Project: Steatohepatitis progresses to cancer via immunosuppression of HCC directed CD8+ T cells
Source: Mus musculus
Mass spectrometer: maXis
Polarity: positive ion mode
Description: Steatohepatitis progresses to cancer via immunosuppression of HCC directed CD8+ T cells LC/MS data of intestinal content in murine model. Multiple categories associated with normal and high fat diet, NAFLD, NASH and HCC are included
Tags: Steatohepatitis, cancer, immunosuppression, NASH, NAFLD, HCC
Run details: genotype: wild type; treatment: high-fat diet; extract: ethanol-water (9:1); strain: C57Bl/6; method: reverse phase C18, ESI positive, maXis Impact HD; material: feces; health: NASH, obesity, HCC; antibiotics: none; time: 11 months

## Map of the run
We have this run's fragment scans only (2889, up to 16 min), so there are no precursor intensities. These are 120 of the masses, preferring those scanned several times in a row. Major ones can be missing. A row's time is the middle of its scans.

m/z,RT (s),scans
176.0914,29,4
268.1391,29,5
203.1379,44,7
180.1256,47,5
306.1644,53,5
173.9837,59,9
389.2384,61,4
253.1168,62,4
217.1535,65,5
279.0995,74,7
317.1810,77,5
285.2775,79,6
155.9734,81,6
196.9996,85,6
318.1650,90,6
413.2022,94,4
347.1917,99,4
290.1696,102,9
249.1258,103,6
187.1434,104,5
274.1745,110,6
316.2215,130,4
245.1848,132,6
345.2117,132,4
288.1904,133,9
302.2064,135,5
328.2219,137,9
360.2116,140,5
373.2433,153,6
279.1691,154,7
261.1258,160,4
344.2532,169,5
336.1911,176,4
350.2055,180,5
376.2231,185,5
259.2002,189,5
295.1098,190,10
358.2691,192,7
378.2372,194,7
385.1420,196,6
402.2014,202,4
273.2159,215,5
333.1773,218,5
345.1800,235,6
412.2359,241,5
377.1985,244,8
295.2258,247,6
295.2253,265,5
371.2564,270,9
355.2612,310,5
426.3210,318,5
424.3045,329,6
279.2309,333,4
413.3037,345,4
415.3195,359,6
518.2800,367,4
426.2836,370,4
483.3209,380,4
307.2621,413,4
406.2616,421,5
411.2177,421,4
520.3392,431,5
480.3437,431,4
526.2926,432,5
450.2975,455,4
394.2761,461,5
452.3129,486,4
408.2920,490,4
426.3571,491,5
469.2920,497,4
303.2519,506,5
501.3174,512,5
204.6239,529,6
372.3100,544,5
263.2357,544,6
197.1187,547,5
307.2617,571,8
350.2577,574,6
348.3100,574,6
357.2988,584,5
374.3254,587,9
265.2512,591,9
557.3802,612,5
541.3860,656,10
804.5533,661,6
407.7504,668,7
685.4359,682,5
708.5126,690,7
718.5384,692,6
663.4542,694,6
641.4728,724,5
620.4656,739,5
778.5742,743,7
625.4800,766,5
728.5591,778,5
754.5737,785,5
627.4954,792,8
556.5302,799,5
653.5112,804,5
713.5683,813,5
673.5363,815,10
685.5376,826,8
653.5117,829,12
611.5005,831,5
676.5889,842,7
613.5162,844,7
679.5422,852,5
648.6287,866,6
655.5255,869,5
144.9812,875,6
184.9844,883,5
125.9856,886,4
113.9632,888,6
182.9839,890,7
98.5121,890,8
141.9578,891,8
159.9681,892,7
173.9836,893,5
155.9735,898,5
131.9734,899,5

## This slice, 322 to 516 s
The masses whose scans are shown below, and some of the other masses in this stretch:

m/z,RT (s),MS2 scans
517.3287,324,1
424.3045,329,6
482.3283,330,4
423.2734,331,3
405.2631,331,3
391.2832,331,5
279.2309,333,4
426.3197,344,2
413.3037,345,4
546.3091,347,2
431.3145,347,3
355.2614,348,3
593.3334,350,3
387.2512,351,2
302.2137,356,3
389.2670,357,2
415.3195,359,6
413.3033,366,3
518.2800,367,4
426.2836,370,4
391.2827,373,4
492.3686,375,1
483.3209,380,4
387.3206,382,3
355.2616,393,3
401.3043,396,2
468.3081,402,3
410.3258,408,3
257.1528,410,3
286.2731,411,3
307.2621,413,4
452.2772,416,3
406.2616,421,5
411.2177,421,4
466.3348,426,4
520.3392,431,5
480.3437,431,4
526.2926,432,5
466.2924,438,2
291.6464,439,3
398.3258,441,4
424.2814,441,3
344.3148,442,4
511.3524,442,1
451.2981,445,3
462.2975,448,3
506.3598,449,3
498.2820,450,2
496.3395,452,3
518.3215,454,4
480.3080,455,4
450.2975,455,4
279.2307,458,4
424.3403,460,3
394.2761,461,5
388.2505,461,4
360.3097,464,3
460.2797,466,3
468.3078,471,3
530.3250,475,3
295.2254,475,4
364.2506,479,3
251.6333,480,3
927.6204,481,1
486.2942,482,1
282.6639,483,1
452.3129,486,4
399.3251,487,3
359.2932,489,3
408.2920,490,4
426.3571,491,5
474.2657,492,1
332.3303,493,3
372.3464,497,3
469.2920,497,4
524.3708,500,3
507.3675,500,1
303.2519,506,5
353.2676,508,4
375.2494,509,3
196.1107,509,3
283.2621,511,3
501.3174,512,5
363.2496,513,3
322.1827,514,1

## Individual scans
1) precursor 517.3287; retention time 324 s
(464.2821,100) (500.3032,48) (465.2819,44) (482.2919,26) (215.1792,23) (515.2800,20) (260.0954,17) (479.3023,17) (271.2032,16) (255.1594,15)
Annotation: Ion formula probably C26H49N2O6S+.
Candidates for C26H45NO6S [M+NH4]+, with the chance of each:
- Taurodeoxycholic acid, CC(CCC(=O)NCCS(=O)(=O)O)C1CCC2C3CCC4CC(O)CCC4(C)C3CC(O)C12C (17%)
- CC(CCC(=O)C(CN)S(=O)(=O)O)C1CCC2C3C(O)CC4CC(O)CCC4(C)C3CCC12C (4%)
- not listed (79%)
Peak assignments:
- 500.3032 C26H46NO6S+ (NH3 lost)
- 482.2919 C26H44NO5S+ (H2O + NH3 lost)
- 464.2821 C26H42NO4S+ (2 H2O + NH3 lost)
- 271.2032 C19H27O+
- 260.0954 C11H18NO4S+
- 255.1594 C14H23O4+
- 215.1792 C16H23+

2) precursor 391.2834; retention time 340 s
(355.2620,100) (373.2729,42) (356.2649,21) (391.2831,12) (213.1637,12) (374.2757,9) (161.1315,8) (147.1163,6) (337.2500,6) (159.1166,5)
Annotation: Neutral formula C24H40O5 ([M+H-H2O]+); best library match cholic acid, SMILES CC(CCC(=O)O)C1CCC2C3C(O)CC4CC(O)CCC4(C)C3CC(O)C12C. Alternative with the same formula: CC(CCC(=O)O)C1CCC2(O)C3C(O)CC4CC(O)CCC4(C)C3CCC12C. Compound class: Steroids and steroid derivatives.
Peak assignments:
- 391.2831 C24H39O4+ (precursor)
- 373.2729 C24H37O3+ (H2O lost)
- 355.2620 C24H35O2+ (2 H2O lost)
- 337.2500 C24H33O+ (3 H2O lost)
- 213.1637 C16H21+
- 161.1315 C12H17+
- 159.1166 C12H15+
- 147.1163 C11H15+

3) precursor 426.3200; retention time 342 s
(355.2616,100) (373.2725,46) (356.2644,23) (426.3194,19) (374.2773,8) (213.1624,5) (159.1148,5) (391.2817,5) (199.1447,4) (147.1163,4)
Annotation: [M+NH4]+, C24H40O5, OC1CC2CC(O)CCC2(C)C2CC(O)C3(C)C(C(C)CCC(=O)O)CCC3C12, cholic acid [level 2]. (Steroids and steroid derivatives).
Peak assignments:
- 426.3194 C24H44NO5+ (precursor)
- 391.2817 C24H39O4+ (H2O + NH3 lost)
- 373.2725 C24H37O3+ (2 H2O + NH3 lost)
- 355.2616 C24H35O2+
- 213.1624 C16H21+
- 147.1163 C11H15+

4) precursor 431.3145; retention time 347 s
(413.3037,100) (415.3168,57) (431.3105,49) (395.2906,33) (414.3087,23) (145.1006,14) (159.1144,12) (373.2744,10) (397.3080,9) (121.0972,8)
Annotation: Composition C27H43O4+; not identified further.
Peak assignments:
- 413.3037 C27H41O3+ (H2O lost)
- 395.2906 C27H39O2+ (2 H2O lost)
- 373.2744 C24H37O3+ (C3H6O lost)
- 145.1006 C11H13+

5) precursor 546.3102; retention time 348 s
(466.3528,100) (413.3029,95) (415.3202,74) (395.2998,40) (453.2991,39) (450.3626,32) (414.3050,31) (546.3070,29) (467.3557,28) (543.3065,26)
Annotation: Mass differences fit SO3 to 466.3528.

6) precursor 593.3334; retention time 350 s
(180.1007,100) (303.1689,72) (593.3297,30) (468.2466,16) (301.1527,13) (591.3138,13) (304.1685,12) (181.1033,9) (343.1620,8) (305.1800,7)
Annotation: Likely formula C33H44N4O6 ([M+H]+, ion C33H45N4O6+). Class: Tetrapyrroles and derivatives.
Candidates for C33H44N4O6 [M+H]+, with the chance of each:
- Urobilinogen, CCC1=C(C)C(Cc2[nH]c(Cc3[nH]c(CC4NC(=O)C(C)=C4CC)c(C)c3CCC(=O)O)c(CCC(=O)O)c2C)NC1=O (47%)
- CCC1=C(C)C(Cc2[nH]c(Cc3[nH]c(CC4NC(=O)C(CC)=C4C)c(C)c3CCC(=O)O)c(CCC(=O)O)c2C)NC1=O (14%)
- not listed (39%)
Peak assignments:
- 593.3297 C33H45N4O6+ (precursor)
- 468.2466 C26H34N3O5+
- 305.1800 C12H25N4O5+
- 304.1685 C21H22NO+
- 303.1689 C17H23N2O3+
- 301.1527 C17H21N2O3+
- 180.1007 C10H14NO2+

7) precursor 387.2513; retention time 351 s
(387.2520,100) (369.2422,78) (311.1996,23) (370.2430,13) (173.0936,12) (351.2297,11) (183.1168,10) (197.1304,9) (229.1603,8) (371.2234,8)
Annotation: Composition C24H35O4+; not identified further.
Peak assignments:
- 387.2520 C24H35O4+ (precursor)
- 371.2234 C23H31O4+ (CH4 lost)
- 369.2422 C24H33O3+ (H2O lost)
- 351.2297 C24H31O2+ (2 H2O lost)
- 311.1996 C21H27O2+ (C3H8O2 lost)
- 183.1168 C14H15+

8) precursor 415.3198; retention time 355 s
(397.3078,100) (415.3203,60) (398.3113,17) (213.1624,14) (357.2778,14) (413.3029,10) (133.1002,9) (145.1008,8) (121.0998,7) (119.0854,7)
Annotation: Composition C27H43O3+; not identified further. Class: Steroids and steroid derivatives.
Peak assignments:
- 415.3203 C27H43O3+ (precursor)
- 397.3078 C27H41O2+ (H2O lost)
- 357.2778 C24H37O2+ (C3H6O lost)
- 213.1624 C16H21+
- 145.1008 C11H13+
- 133.1002 C10H13+
- 121.0998 C9H13+
- 119.0854 C9H11+

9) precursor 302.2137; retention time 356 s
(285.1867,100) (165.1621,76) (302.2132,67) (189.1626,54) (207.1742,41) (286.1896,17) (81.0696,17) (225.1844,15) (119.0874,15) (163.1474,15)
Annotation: Composition C16H32NO2S+; not identified further.
Peak assignments:
- 302.2132 C16H32NO2S+ (precursor)
- 285.1867 C16H29O2S+ (NH3 lost)
- 225.1844 C14H25O2+ (C2H7NS lost)
- 207.1742 C14H23O+
- 189.1626 C14H21+
- 163.1474 C12H19+
- 81.0696 C6H9+

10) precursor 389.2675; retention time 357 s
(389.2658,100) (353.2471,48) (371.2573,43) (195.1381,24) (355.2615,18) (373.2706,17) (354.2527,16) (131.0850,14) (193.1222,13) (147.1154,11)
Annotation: Composition C24H37O4+; not identified further. Class: Steroids and steroid derivatives.
Peak assignments:
- 389.2658 C24H37O4+ (precursor)
- 371.2573 C24H35O3+ (H2O lost)
- 353.2471 C24H33O2+ (2 H2O lost)
- 195.1381 C12H19O2+
- 193.1222 C12H17O2+
- 147.1154 C11H15+
- 131.0850 C10H11+

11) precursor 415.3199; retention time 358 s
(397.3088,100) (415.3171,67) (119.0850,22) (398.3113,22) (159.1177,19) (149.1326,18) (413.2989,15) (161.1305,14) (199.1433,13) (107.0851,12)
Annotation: Composition C27H43O3+; not identified further.
Peak assignments:
- 415.3171 C27H43O3+ (precursor)
- 397.3088 C27H41O2+ (H2O lost)
- 149.1326 C11H17+
- 119.0850 C9H11+
- 107.0851 C8H11+

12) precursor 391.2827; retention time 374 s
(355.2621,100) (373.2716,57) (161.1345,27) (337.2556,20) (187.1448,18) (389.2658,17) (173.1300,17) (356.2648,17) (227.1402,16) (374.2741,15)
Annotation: Composition C24H39O4+; not identified further. Class: Steroids and steroid derivatives.
Peak assignments:
- 373.2716 C24H37O3+ (H2O lost)
- 355.2621 C24H35O2+ (2 H2O lost)

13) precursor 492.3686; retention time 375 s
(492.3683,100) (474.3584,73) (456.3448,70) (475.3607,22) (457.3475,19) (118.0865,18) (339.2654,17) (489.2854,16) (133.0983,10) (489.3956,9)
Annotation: Likely formula C29H49NO5 ([M+H]+, ion C29H50NO5+). Class: Steroids and steroid derivatives.
Candidates for C29H49NO5 [M+H]+, with the chance of each:
- COC(=O)C(C)CNC(=O)CCC(C)C1CCC2C3C(O)CC4CC(O)CCC4(C)C3CCC12C (8%)
- CCOC(=O)CCNC(=O)CCC(C)C1CCC2C3C(O)CC4CC(O)CCC4(C)C3CCC12C (6%)
- CCN(CCC(=O)O)C(=O)CCC(C)C1CCC2C3C(O)CC4CC(O)CCC4(C)C3CCC12C (4%)
- CC(CCC(=O)NCCCCC(=O)O)C1CCC2C3CC(O)C4CC(O)CCC4(C)C3CCC12C (in silico) (4%)
- not listed (78%)
Peak assignments:
- 492.3683 C29H50NO5+ (precursor)
- 474.3584 C29H48NO4+ (H2O lost)
- 456.3448 C29H46NO3+ (2 H2O lost)
- 118.0865 C5H12NO2+

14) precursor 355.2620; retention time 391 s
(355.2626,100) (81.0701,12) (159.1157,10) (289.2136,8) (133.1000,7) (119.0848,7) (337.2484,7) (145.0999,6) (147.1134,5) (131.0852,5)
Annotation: Composition C24H35O2+; not identified further. Class: Steroids and steroid derivatives.
Peak assignments:
- 355.2626 C24H35O2+ (precursor)
- 289.2136 C19H29O2+ (C5H6 lost)
- 159.1157 C12H15+
- 145.0999 C11H13+
- 133.1000 C10H13+
- 131.0852 C10H11+
- 119.0848 C9H11+
- 81.0701 C6H9+

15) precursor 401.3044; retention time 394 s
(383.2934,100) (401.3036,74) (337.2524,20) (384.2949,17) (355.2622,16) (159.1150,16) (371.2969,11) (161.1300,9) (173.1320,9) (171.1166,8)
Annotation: Composition C26H41O3+; not identified further. Class: Steroids and steroid derivatives.
Peak assignments:
- 401.3036 C26H41O3+ (precursor)
- 383.2934 C26H39O2+ (H2O lost)
- 355.2622 C24H35O2+ (C2H6O lost)
- 337.2524 C24H33O+
- 173.1320 C13H17+
- 171.1166 C13H15+

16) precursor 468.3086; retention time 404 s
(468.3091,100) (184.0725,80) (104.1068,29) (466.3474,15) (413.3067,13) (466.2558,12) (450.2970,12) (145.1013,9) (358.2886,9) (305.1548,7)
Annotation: Level 3: LPC 14:0 | C22H46NO7P | [M+H]+.
Peak assignments:
- 468.3091 C22H47NO7P+ (precursor)
- 450.2970 C22H45NO6P+ (H2O lost)
- 184.0725 C5H15NO4P+
- 145.1013 C11H13+
- 104.1068 C5H14NO+

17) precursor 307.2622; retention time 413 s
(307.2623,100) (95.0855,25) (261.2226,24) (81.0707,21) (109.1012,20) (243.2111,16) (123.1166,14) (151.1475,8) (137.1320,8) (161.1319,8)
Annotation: Composition C20H35O2+; not identified further. Class: Fatty Acyls.
Peak assignments:
- 307.2623 C20H35O2+ (precursor)
- 261.2226 C18H29O+ (C2H6O lost)
- 243.2111 C18H27+
- 161.1319 C12H17+
- 151.1475 C11H19+
- 137.1320 C10H17+
- 123.1166 C9H15+
- 109.1012 C8H13+
- 95.0855 C7H11+
- 81.0707 C6H9+

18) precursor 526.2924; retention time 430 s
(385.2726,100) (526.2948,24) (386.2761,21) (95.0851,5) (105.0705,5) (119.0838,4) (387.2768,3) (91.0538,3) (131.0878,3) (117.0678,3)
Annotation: Level 3: LPE 22:6 | C27H44NO7P | [M+H]+. The chain is known only by its carbons and double bonds.
Peak assignments:
- 526.2948 C27H45NO7P+ (precursor)
- 385.2726 C25H37O3+
- 105.0705 C8H9+
- 95.0851 C7H11+

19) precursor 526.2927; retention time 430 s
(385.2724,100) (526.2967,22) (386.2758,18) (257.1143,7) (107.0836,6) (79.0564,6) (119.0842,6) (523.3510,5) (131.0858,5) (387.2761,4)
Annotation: Fragments are those of a lysophosphatidylethanolamine. Mass fits LPE 22:6, C27H44NO7P, as [M+H]+.
Peak assignments:
- 526.2967 C27H45NO7P+ (precursor)
- 385.2724 C25H37O3+
- 257.1143 C9H22O6P+
- 131.0858 C10H11+
- 119.0842 C9H11+

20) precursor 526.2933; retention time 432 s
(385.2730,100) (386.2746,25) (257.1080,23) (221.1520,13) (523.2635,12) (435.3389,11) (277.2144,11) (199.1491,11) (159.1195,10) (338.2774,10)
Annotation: Fragments are those of a lysophosphatidylethanolamine. Mass fits LPE 22:6, C27H44NO7P, as [M+H]+.
Peak assignments:
- 385.2730 C25H37O3+
- 277.2144 C18H29O2+
- 221.1520 C14H21O2+
- 199.1491 C15H19+

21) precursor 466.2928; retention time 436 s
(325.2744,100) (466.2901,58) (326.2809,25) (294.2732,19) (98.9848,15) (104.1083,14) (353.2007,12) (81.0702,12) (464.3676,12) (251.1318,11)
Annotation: LPE 17:1, C22H44NO7P, [M+H]+; lysophosphatidylethanolamine by its class-specific fragments.
Peak assignments:
- 466.2901 C22H45NO7P+ (precursor)
- 325.2744 C20H37O3+
- 98.9848 H4O4P+
- 81.0702 C6H9+

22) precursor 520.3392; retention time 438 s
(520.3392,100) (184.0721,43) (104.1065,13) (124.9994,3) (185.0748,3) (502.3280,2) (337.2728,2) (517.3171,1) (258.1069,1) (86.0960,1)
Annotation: LPC 18:2, C26H50NO7P, [M+H]+; lysophosphatidylcholine by its class-specific fragments.
Peak assignments:
- 520.3392 C26H51NO7P+ (precursor)
- 502.3280 C26H49NO6P+ (H2O lost)
- 184.0721 C5H15NO4P+
- 124.9994 C2H6O4P+
- 104.1065 C5H14NO+

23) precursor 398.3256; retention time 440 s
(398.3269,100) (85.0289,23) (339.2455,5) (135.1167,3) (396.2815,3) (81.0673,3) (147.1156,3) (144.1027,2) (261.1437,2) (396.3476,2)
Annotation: Composition C23H44NO4+; not identified further. Class: Fatty Acyls.
Peak assignments:
- 398.3269 C23H44NO4+ (precursor)
- 147.1156 C11H15+
- 144.1027 C7H14NO2+
- 135.1167 C10H15+
- 85.0289 C4H5O2+

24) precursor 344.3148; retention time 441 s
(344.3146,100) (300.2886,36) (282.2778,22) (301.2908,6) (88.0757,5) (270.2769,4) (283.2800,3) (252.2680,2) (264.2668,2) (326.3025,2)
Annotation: Likely formula C20H41NO3 ([M+H]+, ion C20H42NO3+).
Candidates for C20H41NO3 [M+H]+, with the chance of each:
- 4-(hydroxymethyl)-2-methyl-6-tetradecyl-1,3-oxazinan-5-ol, CCCCCCCCCCCCCCC1OC(C)NC(CO)C1O (10%)
- not listed (90%)
Peak assignments:
- 344.3146 C20H42NO3+ (precursor)
- 326.3025 C20H40NO2+ (H2O lost)
- 300.2886 C18H38NO2+ (C2H4O lost)
- 282.2778 C18H36NO+ (C2H6O2 lost)
- 270.2769 C17H36NO+ (C3H6O2 lost)
- 264.2668 C18H34N+
- 252.2680 C17H34N+ (C3H8O3 lost)
- 88.0757 C4H10NO+

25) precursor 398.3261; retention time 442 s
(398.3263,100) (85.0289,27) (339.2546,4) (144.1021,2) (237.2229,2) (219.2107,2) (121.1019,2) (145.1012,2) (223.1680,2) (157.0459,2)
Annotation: Lipid: CAR 16:1 (C23H43NO4, [M+H]+).
Peak assignments:
- 398.3263 C23H44NO4+ (precursor)
- 339.2546 C20H35O4+ (C3H9N lost)
- 223.1680 C14H23O2+
- 219.2107 C16H27+
- 145.1012 C11H13+
- 144.1021 C7H14NO2+
- 121.1019 C9H13+
- 85.0289 C4H5O2+

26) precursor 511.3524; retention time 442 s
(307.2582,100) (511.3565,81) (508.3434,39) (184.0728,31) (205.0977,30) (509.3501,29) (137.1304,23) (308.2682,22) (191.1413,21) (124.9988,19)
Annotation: No annotation.

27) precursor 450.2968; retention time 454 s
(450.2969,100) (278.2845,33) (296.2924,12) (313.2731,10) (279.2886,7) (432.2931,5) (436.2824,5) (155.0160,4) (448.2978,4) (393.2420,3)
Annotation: Ion formula probably C22H45NO6P+. This scan alone may not settle the call.
Peak assignments:
- 450.2969 C22H45NO6P+ (precursor)
- 436.2824 C21H43NO6P+ (CH2 lost)
- 313.2731 C19H37O3+
- 296.2924 C19H38NO+
- 278.2845 C19H36N+

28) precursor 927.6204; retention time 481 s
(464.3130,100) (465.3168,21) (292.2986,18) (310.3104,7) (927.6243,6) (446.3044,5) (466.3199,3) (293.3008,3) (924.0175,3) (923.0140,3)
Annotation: A weak lead: LPE O-18:2, C23H46NO6P, [2M+H]+. Another ion of the same compound would help confirm this.
Peak assignments:
- 927.6243 C46H93N2O12P2+ (precursor)
- 310.3104 C20H40NO+
- 292.2986 C20H38N+

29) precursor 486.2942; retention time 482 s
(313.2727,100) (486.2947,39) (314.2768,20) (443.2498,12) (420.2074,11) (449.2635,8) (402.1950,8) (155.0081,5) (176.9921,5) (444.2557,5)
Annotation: Appears at about the same time as scan 28, and together they fit one molecule, C23H46NO6P, as [2M+H]+ there and [M+Na]+ here. A weak lead: LPE O-18:2, C23H46NO6P, [M+Na]+. This scan alone may not settle the call.
Peak assignments:
- 443.2498 C21H41NaO6P+ (C2H5N lost)
- 313.2727 C19H37O3+
- 176.9921 C3H7NaO5P+

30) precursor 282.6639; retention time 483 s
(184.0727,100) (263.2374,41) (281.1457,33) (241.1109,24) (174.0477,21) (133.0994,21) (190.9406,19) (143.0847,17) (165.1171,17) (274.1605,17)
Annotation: No annotation.

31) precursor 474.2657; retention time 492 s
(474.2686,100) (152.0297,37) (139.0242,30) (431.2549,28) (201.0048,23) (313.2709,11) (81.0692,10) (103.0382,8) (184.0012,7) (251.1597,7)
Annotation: Low-mass fragments fit 103.0382 C4H7O3+, 81.0692 C6H9+.

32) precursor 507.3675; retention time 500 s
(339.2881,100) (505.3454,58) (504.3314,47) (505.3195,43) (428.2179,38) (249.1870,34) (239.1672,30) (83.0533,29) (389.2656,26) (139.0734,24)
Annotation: Ion formula probably C30H51O6+. Some main peaks are unassigned, so the spectrum may be mixed.

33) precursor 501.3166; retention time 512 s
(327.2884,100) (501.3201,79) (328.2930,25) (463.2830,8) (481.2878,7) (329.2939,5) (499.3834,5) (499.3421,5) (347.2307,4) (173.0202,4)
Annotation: Ion formula probably C30H45O6+. This scan alone may not settle the call.
Peak assignments:
- 501.3201 C30H45O6+ (precursor)
- 327.2884 C20H39O3+

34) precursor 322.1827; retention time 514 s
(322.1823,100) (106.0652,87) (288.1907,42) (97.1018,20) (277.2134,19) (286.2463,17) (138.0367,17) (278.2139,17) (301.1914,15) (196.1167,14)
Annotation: Low-mass fragments fit 106.0652 C7H8N+, 97.1018 C7H13+.

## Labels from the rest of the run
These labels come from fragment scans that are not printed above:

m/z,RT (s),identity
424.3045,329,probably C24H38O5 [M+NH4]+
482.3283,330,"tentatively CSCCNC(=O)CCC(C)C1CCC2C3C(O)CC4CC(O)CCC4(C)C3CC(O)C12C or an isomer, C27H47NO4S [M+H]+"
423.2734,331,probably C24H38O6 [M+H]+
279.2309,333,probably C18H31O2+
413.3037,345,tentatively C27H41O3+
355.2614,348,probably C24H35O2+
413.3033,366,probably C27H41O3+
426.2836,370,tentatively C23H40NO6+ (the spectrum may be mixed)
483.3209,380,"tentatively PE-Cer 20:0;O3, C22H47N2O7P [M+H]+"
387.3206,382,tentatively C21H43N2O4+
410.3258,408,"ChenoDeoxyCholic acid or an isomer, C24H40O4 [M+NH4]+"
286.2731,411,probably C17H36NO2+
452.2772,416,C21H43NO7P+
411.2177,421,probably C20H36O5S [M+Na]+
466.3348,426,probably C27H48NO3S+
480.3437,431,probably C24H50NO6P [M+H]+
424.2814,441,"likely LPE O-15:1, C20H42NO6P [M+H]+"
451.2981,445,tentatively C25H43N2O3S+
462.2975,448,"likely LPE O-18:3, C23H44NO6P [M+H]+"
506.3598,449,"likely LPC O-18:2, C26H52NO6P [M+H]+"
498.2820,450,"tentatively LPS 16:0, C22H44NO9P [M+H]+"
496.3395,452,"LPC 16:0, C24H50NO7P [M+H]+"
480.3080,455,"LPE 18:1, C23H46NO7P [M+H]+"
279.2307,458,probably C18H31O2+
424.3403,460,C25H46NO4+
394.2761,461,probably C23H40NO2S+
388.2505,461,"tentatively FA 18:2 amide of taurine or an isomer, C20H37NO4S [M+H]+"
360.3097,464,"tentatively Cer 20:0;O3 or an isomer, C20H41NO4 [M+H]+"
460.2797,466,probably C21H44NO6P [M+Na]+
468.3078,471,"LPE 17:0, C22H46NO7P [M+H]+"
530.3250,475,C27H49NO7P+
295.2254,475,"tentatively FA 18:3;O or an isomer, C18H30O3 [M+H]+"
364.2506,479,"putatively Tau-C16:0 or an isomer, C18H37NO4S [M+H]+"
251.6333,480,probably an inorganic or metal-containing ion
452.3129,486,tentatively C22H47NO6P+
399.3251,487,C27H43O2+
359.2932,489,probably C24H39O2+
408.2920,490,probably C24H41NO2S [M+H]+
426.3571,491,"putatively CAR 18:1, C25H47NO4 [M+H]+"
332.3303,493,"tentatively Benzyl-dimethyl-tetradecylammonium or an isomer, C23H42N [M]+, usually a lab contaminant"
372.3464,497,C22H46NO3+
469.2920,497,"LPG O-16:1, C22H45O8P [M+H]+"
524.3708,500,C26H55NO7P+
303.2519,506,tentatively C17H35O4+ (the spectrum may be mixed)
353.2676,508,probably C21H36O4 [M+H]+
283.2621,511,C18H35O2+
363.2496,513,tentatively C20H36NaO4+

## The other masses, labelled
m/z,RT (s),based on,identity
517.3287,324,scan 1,tentatively C26H49N2O6S+
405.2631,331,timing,probably [M+H-H2O]+ of the molecule that gives 423.2734 (C24H38O6)
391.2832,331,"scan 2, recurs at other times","putatively cholic acid or an isomer, C24H40O5 [M+H-H2O]+ (perhaps background, or a peak's tail)"
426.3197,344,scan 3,"putatively cholic acid, C24H40O5 [M+NH4]+"
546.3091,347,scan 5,not assigned
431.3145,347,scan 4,C27H43O4+
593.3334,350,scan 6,probably C33H44N4O6 [M+H]+
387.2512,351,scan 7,C24H35O4+
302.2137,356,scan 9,C16H32NO2S+
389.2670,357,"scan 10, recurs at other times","C24H37O4+ (perhaps background, or a peak's tail)"
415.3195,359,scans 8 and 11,C27H43O3+
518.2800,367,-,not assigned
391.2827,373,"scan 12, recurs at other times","C24H39O4+ (perhaps background, or a peak's tail)"
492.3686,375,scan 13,probably C29H49NO5 [M+H]+
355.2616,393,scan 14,C24H35O2+
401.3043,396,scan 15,C26H41O3+
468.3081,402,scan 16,"LPC 14:0, C22H46NO7P [M+H]+"
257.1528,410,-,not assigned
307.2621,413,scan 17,C20H35O2+
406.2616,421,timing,probably [M+NH4]+ of the molecule that gives 411.2177 (C20H36O5S)
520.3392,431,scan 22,"LPC 18:2, C26H50NO7P [M+H]+"
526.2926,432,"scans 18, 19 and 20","LPE 22:6, C27H44NO7P [M+H]+"
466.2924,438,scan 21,"LPE 17:1, C22H44NO7P [M+H]+"
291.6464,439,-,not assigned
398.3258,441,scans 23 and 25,"CAR 16:1, C23H43NO4 [M+H]+"
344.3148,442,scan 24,probably C20H41NO3 [M+H]+
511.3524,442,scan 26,not assigned
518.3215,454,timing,probably [M+Na]+ of the molecule that gives 496.3395 (LPC 16:0)
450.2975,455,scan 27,tentatively C22H45NO6P+
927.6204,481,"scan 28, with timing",probably [2M+H]+ of the molecule that gives 486.2942 (tentatively LPE O-18:2)
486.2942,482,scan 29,"tentatively LPE O-18:2, C23H46NO6P [M+Na]+"
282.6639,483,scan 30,not assigned
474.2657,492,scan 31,not assigned
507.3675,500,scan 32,tentatively C30H51O6+ (the spectrum may be mixed)
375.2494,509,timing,probably [M+Na]+ of the molecule that gives 353.2676 (C21H36O4)
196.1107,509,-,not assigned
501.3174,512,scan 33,tentatively C30H45O6+
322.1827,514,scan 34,not assigned

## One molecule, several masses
- At 331 s, 2 masses probably come from one molecule, C24H38O6: 423.2734 [M+H]+ and 405.2631 [M+H-H2O]+.
- At 421 s, 2 masses probably come from one molecule, C20H36O5S: 411.2177 [M+Na]+ and 406.2616 [M+NH4]+.
- At 452 s, 2 masses probably come from one molecule, LPC 16:0 (C24H50NO7P): 496.3395 [M+H]+ and 518.3215 [M+Na]+.
- At 482 s, 2 masses probably come from one molecule, tentatively LPE O-18:2 (C23H46NO6P): 486.2942 [M+Na]+ and 927.6204 [2M+H]+.
- At 508 s, 2 masses probably come from one molecule, C21H36O4: 353.2676 [M+H]+ and 375.2494 [M+Na]+.